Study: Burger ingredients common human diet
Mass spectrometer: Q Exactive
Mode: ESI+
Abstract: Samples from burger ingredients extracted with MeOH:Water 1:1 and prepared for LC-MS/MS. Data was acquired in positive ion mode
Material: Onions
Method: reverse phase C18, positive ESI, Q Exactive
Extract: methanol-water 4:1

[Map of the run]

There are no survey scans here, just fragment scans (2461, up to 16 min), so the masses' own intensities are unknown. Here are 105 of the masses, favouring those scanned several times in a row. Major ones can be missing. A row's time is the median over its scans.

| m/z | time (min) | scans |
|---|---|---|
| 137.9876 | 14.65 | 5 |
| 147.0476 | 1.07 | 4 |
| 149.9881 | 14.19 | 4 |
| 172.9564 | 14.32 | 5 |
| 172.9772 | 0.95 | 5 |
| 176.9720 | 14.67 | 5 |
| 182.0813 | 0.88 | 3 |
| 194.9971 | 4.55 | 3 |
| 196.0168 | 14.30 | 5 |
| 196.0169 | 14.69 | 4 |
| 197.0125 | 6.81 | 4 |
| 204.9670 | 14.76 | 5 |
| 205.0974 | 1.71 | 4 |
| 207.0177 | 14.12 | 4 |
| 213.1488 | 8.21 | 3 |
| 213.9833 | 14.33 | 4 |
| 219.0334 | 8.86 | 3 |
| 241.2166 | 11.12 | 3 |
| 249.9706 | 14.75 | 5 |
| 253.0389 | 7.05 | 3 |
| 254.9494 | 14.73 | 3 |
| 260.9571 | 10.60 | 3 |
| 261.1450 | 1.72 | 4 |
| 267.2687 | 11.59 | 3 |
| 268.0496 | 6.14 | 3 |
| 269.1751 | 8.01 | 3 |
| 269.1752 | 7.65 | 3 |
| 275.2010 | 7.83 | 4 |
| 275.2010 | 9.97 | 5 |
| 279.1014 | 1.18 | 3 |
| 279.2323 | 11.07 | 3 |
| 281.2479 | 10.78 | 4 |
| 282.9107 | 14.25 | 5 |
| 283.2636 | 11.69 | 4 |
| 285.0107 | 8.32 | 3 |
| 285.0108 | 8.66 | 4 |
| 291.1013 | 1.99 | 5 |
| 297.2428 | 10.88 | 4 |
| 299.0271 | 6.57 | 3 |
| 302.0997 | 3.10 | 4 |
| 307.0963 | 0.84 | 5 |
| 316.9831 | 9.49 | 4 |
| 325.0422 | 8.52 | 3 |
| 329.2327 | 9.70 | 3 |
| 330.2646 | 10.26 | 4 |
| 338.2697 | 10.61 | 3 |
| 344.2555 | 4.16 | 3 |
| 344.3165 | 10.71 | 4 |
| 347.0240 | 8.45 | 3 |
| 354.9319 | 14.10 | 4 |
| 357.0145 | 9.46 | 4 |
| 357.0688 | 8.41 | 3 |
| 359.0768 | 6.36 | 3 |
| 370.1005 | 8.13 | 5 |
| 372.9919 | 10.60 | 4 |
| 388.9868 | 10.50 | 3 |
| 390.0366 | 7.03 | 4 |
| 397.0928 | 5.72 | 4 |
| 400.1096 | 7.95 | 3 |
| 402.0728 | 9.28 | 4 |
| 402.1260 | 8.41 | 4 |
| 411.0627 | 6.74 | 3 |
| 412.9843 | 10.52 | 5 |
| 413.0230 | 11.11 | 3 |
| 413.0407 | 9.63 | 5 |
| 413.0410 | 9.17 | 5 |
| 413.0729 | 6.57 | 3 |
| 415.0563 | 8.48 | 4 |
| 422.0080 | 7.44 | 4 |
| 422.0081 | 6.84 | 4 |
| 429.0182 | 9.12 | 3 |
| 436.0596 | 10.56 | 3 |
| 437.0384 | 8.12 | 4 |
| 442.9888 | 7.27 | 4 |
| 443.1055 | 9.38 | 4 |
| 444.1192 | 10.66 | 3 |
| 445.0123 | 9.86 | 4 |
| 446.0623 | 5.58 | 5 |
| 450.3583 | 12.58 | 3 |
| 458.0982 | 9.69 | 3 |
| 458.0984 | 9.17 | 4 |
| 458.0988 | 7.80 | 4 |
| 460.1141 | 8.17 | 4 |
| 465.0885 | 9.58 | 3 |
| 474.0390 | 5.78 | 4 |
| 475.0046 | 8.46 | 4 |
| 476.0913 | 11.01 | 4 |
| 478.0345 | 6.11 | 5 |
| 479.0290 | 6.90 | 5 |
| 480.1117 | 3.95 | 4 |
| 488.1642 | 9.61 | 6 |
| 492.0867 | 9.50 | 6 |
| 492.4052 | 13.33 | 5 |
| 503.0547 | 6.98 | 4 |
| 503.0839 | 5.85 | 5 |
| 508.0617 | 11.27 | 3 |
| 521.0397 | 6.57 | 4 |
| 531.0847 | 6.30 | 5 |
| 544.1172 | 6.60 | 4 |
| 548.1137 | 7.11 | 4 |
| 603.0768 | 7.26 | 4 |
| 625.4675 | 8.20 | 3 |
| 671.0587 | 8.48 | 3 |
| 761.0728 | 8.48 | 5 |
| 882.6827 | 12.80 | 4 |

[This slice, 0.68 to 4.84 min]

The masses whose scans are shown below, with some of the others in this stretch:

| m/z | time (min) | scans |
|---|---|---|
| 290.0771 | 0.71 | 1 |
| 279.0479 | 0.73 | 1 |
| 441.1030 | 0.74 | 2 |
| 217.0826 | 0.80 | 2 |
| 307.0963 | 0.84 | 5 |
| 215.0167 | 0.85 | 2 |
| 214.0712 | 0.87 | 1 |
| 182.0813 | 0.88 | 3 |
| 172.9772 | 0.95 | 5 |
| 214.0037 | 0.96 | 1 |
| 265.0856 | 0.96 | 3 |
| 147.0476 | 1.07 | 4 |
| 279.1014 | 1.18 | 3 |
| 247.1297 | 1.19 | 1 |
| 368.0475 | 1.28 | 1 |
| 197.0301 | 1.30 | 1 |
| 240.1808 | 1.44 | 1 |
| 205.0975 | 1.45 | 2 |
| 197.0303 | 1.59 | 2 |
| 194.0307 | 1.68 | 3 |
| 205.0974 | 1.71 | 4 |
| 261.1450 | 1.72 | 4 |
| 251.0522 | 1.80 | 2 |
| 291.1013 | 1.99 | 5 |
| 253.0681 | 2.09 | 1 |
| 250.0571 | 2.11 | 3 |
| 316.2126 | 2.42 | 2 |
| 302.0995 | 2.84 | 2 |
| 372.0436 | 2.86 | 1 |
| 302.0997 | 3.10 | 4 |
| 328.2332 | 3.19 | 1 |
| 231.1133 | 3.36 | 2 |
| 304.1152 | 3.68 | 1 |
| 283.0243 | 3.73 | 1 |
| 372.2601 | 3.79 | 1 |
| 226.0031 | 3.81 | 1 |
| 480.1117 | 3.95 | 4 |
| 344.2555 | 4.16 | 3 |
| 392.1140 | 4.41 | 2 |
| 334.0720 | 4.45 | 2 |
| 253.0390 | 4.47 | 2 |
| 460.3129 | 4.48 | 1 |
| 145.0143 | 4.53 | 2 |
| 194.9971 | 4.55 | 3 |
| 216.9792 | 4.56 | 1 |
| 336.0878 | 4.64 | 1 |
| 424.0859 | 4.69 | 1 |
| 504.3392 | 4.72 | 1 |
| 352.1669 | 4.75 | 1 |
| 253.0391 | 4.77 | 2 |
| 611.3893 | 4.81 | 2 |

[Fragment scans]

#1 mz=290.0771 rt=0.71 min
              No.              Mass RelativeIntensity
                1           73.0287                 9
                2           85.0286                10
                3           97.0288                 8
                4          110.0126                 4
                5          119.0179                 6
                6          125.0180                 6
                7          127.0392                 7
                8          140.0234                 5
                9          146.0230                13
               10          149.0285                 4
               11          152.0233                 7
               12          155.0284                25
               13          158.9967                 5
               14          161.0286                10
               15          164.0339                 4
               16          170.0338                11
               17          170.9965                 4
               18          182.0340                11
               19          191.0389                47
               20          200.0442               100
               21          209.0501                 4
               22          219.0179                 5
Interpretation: Low-mass fragments fit 127.0392 C6H7O3+, 97.0288 C5H5O2+, 85.0286 C4H5O2+, 73.0287 C3H5O2+. Formula: undetermined. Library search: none.

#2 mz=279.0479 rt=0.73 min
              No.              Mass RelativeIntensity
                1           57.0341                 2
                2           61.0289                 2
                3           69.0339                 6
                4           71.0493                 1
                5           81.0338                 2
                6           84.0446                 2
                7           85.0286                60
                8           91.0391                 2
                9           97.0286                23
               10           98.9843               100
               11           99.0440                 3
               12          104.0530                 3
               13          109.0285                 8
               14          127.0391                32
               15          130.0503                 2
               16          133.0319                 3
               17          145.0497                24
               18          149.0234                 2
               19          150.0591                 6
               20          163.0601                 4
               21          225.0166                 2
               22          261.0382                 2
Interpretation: Tentatively O=P(O)(O)OC(O)C(O)C(O)C(O)C(O)CO (C6H15O10P, [M+H]+). Estimated probability 0.54. Class: Organic phosphoric acids and derivatives.
Assigned peaks: 69.0339 C4H5O+ | 85.0286 C4H5O2+ | 97.0286 C5H5O2+ | 98.9843 H4O4P+ | 109.0285 C6H5O2+ | 127.0391 C6H7O3+ | 145.0497 C6H9O4+
Possible structures for C6H15O10P [M+H]+ (probability): O=P(O)(O)OC(O)C(O)C(O)C(O)C(O)CO: 0.54 | something else: 0.46

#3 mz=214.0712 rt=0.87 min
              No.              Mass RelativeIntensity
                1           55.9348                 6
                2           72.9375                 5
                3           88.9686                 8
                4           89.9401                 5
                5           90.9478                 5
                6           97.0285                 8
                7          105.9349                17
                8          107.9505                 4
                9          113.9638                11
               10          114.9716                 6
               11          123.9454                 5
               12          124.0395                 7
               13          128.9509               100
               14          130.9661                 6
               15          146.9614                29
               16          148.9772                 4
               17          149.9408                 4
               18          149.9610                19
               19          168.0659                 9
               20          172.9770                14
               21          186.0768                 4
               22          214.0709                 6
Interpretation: Ion formula probably C9H12NO5+. Some main peaks are unassigned, so the spectrum may be mixed.

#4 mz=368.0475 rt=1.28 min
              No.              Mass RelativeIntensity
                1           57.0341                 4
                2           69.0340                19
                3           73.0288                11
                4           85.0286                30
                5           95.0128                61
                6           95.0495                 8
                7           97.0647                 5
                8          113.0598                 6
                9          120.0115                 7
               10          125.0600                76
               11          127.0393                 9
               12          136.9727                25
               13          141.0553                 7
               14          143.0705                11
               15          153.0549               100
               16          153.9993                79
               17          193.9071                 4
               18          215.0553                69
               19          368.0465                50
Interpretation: Formula candidates: C12H18NO8S2+, score 0.65. If C12H18NO8S2+: assigned ions: 153.0549 C8H9O3+, 143.0705 C7H11O3+, 141.0553 C7H9O3+, 127.0393 C6H7O3+, 125.0600 C7H9O2+, 120.0115 C3H6NO2S+, 113.0598 C6H9O2+, 97.0647 C6H9O+, 95.0495 C6H7O+, 95.0128 C5H3O2+, 85.0286 C4H5O2+, 73.0288 C3H5O2+, 69.0340 C4H5O+, 57.0341 C3H5O+. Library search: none.

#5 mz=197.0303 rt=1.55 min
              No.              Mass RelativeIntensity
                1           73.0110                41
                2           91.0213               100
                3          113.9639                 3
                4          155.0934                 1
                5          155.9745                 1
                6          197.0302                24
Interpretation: Formula candidates: C6H13O3S2+, score 0.74. Top candidate: [M+H]+ of C6H12O3S2. If C6H13O3S2+: fragment formulas: 91.0213 C3H7OS+, 73.0110 C3H5S+. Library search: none.

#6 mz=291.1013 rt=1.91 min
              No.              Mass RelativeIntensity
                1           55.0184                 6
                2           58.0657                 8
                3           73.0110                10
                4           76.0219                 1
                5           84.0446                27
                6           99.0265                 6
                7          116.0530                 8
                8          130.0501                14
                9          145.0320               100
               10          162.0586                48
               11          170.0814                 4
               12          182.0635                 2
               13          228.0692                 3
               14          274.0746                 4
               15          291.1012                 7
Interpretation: Tentatively CC=CSCC(NC(=O)CCC(N)C(=O)O)C(=O)O (C11H18N2O5S, [M+H]+). Estimated probability 0.66. Class: Carboxylic acids and derivatives.
Assigned peaks: 55.0184 C3H3O+ | 58.0657 C3H8N+ | 73.0110 C3H5S+ | 84.0446 C4H6NO+ | 99.0265 C5H7S+ | 116.0530 C5H10NS+ | 130.0501 C5H8NO3+ | 145.0320 C6H9O2S+ | 162.0586 C6H12NO2S+ | 291.1012 C11H19N2O5S+ (precursor)
Possible structures for C11H18N2O5S [M+H]+ (probability): CC=CSCC(NC(=O)CCC(N)C(=O)O)C(=O)O: 0.66 | something else: 0.34

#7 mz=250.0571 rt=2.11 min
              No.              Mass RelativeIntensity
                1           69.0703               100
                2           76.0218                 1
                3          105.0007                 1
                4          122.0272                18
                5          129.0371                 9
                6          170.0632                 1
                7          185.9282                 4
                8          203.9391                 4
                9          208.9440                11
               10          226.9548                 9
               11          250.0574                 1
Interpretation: Formula candidates: C9H16NO3S2+, score 0.46. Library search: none.

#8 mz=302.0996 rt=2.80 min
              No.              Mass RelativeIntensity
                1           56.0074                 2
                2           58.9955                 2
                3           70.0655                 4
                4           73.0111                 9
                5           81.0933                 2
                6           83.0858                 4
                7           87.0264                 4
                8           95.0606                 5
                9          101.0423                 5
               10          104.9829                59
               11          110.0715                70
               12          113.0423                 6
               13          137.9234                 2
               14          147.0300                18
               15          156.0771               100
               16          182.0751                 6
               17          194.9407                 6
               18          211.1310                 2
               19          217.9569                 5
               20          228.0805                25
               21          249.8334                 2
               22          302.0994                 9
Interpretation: Low-mass fragments fit 156.0771 C6H10N3O2+, 110.0715 C5H8N3+. Possible markers: 110.0715 (histidine immonium). Formula candidates: C12H20N3O2S2+, score 0.49. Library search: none.

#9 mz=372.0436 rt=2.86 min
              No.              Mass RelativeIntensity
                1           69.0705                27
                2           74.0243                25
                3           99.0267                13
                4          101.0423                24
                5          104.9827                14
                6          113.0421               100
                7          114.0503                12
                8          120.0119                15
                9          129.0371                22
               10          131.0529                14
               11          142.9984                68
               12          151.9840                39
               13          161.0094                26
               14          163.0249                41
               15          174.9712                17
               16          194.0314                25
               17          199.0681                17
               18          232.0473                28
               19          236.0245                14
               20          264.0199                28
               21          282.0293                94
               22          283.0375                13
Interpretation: Low-mass fragments fit 74.0243 C2H4NO2+, 69.0705 C5H9+. Formula: undetermined. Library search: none.

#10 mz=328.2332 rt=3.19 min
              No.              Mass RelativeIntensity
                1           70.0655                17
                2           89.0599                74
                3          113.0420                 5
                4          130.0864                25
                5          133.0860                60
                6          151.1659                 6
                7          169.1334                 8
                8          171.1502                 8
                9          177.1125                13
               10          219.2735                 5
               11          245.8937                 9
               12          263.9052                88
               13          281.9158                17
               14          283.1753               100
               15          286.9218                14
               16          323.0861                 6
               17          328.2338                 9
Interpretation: Ion formula probably C14H34NO7+. Estimated probability 0.72. Class: Organooxygen compounds.
Assigned peaks: 89.0599 C4H9O2+ | 133.0860 C6H13O3+ | 177.1125 C8H17O4+ | 283.1753 C12H27O7+ loss of C2H7N | 328.2338 C14H34NO7+ (precursor)

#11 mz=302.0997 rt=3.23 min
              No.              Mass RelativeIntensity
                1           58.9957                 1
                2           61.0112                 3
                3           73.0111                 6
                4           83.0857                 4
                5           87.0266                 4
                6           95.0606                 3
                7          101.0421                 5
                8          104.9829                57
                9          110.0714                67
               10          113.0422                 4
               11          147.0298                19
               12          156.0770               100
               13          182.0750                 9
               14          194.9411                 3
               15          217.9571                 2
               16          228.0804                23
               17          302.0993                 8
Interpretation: Formula candidates: C12H20N3O2S2+, score 0.79. Top candidate: [M+H]+ of C12H19N3O2S2. If C12H20N3O2S2+: fragment formulas: 228.0804 C9H14N3O2S+, 182.0750 C8H12N3S+, 156.0770 C6H10N3O2+, 147.0298 C6H11S2+, 113.0422 C6H9S+, 110.0714 C5H8N3+, 104.9829 C3H5S2+, 101.0421 C5H9S+, 83.0857 C6H11+, 73.0111 C3H5S+. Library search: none.

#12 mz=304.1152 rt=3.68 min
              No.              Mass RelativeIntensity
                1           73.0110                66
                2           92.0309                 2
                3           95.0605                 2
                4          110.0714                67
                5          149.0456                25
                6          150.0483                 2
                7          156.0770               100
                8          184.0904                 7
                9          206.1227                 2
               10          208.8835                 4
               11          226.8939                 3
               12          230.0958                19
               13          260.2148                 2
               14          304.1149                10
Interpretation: Formula candidates: C12H22N3O2S2+, score 0.78. Top candidate: [M+H]+ of C12H21N3O2S2. If C12H22N3O2S2+: fragment formulas: 230.0958 C9H16N3O2S+, 184.0904 C8H14N3S+, 156.0770 C6H10N3O2+, 149.0456 C6H13S2+, 110.0714 C5H8N3+, 73.0110 C3H5S+. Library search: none.

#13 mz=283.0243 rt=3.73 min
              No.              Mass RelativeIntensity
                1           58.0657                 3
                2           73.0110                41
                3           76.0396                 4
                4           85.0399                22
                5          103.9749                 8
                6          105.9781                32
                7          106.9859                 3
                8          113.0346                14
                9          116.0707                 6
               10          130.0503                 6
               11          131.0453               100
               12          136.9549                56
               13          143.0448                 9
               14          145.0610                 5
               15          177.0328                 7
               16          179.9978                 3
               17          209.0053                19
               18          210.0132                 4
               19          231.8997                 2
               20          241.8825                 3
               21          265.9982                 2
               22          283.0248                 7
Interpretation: Low-mass fragments fit 143.0448 C5H7N2O3+, 130.0503 C5H8NO3+, 116.0707 C5H10NO2+, 113.0346 C4H5N2O2+, 85.0399 C3H5N2O+. Formula: undetermined. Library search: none.

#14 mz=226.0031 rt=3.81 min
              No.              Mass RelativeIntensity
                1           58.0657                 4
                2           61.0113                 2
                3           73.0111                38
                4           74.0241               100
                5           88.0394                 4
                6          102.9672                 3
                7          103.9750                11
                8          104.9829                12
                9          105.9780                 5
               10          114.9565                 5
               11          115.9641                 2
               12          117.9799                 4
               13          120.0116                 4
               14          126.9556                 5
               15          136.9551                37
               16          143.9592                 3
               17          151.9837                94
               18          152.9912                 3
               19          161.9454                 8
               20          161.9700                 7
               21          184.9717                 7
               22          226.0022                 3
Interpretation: [M+H]+ of C6H11NO2S3, probably 2-amino-3-(prop-2-enyltrisulfanyl)propanoic acid, C=CCSSSCC(N)C(=O)O. Estimated probability 0.78. Class: Carboxylic acids and derivatives.
Assigned peaks: 58.0657 C3H8N+ | 73.0111 C3H5S+ | 74.0241 C2H4NO2+ | 104.9829 C3H5S2+ | 105.9780 C2H4NS2+ | 136.9551 C3H5S3+ loss of C3H7NO2 | 151.9837 C3H6NO2S2+ loss of C3H6S | 226.0022 C6H12NO2S3+ (precursor)
Possible structures for C6H11NO2S3 [M+H]+ (probability): 2-amino-3-(prop-2-enyltrisulfanyl)propanoic acid, C=CCSSSCC(N)C(=O)O: 0.78 | something else: 0.22

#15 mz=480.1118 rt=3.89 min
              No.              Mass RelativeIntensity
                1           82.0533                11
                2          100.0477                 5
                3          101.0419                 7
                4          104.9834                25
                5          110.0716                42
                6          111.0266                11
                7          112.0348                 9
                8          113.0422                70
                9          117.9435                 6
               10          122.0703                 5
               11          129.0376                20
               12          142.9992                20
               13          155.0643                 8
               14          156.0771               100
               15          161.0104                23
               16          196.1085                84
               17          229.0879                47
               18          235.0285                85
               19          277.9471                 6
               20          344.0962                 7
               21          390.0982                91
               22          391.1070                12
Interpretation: Low-mass fragments fit 156.0771 C6H10N3O2+, 110.0716 C5H8N3+. Possible markers: 110.0716 (histidine immonium). Formula: undetermined. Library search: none.

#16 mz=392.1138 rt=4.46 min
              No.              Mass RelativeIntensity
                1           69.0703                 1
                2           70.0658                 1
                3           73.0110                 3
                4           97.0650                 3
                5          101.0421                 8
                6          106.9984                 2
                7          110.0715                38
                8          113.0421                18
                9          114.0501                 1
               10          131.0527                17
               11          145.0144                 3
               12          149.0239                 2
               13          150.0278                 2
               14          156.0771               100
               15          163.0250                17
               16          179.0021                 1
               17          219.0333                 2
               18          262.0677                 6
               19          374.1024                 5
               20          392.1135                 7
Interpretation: Low-mass fragments fit 156.0771 C6H10N3O2+, 110.0715 C5H8N3+. Possible markers: 110.0715 (histidine immonium). Formula candidates: C15H18N7O4S+, score 0.15. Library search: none.

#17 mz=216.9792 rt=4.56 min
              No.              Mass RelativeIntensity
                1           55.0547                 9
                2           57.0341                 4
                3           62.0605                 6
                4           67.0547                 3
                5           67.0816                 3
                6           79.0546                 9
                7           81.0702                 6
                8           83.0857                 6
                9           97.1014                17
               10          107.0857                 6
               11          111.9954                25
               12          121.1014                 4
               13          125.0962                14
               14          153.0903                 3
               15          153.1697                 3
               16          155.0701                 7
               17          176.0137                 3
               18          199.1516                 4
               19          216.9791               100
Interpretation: Formula: undetermined. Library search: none.

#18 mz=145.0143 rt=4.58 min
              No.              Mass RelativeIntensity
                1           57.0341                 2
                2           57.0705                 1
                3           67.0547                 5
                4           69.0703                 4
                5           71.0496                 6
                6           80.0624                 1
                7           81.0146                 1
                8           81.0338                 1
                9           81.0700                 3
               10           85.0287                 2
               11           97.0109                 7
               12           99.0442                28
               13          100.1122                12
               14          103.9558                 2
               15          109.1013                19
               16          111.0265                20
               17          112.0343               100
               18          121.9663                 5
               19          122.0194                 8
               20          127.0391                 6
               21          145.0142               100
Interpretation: Ion formula probably C6H9S2+. The call may need more than this one scan. Estimated probability 0.76.
Assigned peaks: 67.0547 C5H7+ loss of CH2S2 | 69.0703 C5H9+ loss of CS2 | 97.0109 C5H5S+ loss of CH4S | 111.0265 C6H7S+ loss of H2S | 145.0142 C6H9S2+ (precursor)
Possible structures for C6H8S2 [M+H]+ (probability): CC1=CSSC=C1C (in silico): 0.07 | 2,4-dimethylthiophene-3-thiol, Cc1csc(C)c1S: 0.05 | 3,6-dimethyldithiine, CC1=CC=C(C)SS1: 0.05 | 3,4-dimethyldithiine, CC1=C(C)SSC=C1: 0.05 | something else: 0.78

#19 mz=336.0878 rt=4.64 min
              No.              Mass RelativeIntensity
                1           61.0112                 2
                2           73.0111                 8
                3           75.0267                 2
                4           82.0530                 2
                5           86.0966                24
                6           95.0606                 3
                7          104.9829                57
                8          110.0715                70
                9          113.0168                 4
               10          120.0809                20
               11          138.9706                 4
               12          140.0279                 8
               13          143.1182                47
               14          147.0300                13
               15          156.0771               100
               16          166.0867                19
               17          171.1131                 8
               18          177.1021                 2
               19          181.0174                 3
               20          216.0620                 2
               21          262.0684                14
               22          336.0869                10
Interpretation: Low-mass fragments fit 171.1131 C8H15N2O2+, 166.0867 C9H12NO2+, 156.0771 C6H10N3O2+, 143.1182 C7H15N2O+, 120.0809 C8H10N+, 110.0715 C5H8N3+, 86.0966 C5H12N+. Possible markers: 120.0809 (phenylalanine immonium), 110.0715 (histidine immonium), 86.0966 (leucine or isoleucine immonium). Formula: undetermined. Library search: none.

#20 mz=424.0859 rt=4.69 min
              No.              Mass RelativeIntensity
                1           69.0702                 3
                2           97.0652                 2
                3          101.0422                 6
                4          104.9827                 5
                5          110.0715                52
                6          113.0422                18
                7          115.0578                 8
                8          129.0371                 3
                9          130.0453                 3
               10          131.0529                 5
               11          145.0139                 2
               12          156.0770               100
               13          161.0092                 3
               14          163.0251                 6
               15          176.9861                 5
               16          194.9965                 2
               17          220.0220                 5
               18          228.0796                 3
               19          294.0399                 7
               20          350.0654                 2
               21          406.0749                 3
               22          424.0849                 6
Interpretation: Low-mass fragments fit 156.0770 C6H10N3O2+, 110.0715 C5H8N3+. Possible markers: 110.0715 (histidine immonium). Formula candidates: C20H20ClN3NaO2S+, score 0.21. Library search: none.

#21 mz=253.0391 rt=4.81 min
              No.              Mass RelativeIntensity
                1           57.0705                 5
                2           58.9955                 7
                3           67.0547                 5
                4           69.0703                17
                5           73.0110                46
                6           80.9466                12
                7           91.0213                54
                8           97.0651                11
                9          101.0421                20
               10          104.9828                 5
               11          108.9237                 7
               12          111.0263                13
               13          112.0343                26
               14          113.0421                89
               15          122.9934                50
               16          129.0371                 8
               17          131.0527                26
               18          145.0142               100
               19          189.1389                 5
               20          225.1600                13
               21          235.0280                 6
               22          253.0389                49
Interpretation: Ion C9H17O2S3+, likely [M+H]+ of C9H16O2S3; structure open. Estimated probability 0.89.
Assigned peaks: 57.0705 C4H9+ | 58.9955 C2H3S+ | 67.0547 C5H7+ | 69.0703 C5H9+ | 73.0110 C3H5S+ | 80.9466 HOS2+ | 91.0213 C3H7OS+ | 97.0651 C6H9O+ | 101.0421 C5H9S+ | 104.9828 C3H5S2+ | 111.0263 C6H7S+ | 113.0421 C6H9S+ | 122.9934 C3H7OS2+ | 129.0371 C6H9OS+ | 131.0527 C6H11OS+ | 145.0142 C6H9S2+ | 235.0280 C9H15OS3+ loss of H2O | 253.0389 C9H17O2S3+ (precursor)

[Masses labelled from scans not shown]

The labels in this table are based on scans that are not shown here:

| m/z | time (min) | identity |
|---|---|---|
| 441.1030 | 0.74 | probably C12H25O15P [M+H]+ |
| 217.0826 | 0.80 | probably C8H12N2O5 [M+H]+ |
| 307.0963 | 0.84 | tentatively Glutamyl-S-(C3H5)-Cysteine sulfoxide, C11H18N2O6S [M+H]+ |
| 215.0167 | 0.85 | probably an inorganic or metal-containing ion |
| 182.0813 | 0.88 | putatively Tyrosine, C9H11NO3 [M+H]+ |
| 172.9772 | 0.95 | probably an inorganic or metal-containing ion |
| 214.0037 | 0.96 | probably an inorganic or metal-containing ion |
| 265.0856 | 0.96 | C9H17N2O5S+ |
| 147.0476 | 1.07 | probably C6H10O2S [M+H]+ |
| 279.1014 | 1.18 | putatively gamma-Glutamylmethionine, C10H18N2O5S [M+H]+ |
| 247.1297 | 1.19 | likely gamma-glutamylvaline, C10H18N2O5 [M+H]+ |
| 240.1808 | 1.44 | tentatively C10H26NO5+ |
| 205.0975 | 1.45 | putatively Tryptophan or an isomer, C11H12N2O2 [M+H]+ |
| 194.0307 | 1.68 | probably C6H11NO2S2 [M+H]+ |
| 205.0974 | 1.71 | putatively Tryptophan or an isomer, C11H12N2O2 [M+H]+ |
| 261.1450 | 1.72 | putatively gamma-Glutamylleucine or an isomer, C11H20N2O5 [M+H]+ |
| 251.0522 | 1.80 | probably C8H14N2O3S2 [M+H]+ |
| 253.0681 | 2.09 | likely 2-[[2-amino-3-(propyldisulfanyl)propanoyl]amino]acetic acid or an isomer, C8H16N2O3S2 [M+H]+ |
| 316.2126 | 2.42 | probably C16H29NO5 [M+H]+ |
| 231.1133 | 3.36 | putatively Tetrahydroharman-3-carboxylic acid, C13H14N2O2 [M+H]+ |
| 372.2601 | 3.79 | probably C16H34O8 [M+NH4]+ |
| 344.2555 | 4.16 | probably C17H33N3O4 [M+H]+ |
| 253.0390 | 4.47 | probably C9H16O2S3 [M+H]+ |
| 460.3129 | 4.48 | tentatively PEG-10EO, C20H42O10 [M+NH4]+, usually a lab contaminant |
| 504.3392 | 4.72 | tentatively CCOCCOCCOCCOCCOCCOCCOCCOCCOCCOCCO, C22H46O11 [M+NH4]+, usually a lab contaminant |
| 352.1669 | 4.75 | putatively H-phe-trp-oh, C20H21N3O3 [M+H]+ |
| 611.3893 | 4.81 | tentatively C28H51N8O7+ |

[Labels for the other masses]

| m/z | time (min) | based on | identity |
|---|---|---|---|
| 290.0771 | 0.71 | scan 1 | no label |
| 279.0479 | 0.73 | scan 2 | tentatively O=P(O)(O)OC(O)C(O)C(O)C(O)C(O)CO, C6H15O10P [M+H]+ |
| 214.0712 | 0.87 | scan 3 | tentatively C9H12NO5+ (the spectrum may be mixed) |
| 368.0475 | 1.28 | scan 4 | no label |
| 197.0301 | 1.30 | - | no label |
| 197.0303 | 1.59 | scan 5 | no label |
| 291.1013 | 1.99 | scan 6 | tentatively CC=CSCC(NC(=O)CCC(N)C(=O)O)C(=O)O, C11H18N2O5S [M+H]+ |
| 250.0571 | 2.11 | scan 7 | no label |
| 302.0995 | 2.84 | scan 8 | no label |
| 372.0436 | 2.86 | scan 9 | no label |
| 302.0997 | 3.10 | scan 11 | no label |
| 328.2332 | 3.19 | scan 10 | tentatively C14H34NO7+ |
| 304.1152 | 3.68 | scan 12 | no label |
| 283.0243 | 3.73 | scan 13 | no label |
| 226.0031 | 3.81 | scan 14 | likely 2-amino-3-(prop-2-enyltrisulfanyl)propanoic acid, C6H11NO2S3 [M+H]+ |
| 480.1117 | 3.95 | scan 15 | no label |
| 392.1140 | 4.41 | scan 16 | no label |
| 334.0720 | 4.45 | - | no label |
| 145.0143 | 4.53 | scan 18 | tentatively C6H9S2+ |
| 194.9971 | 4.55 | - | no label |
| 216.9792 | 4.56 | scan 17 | no label |
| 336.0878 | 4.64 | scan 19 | no label |
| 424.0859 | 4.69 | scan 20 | no label |
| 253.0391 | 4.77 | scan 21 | probably C9H16O2S3 [M+H]+ |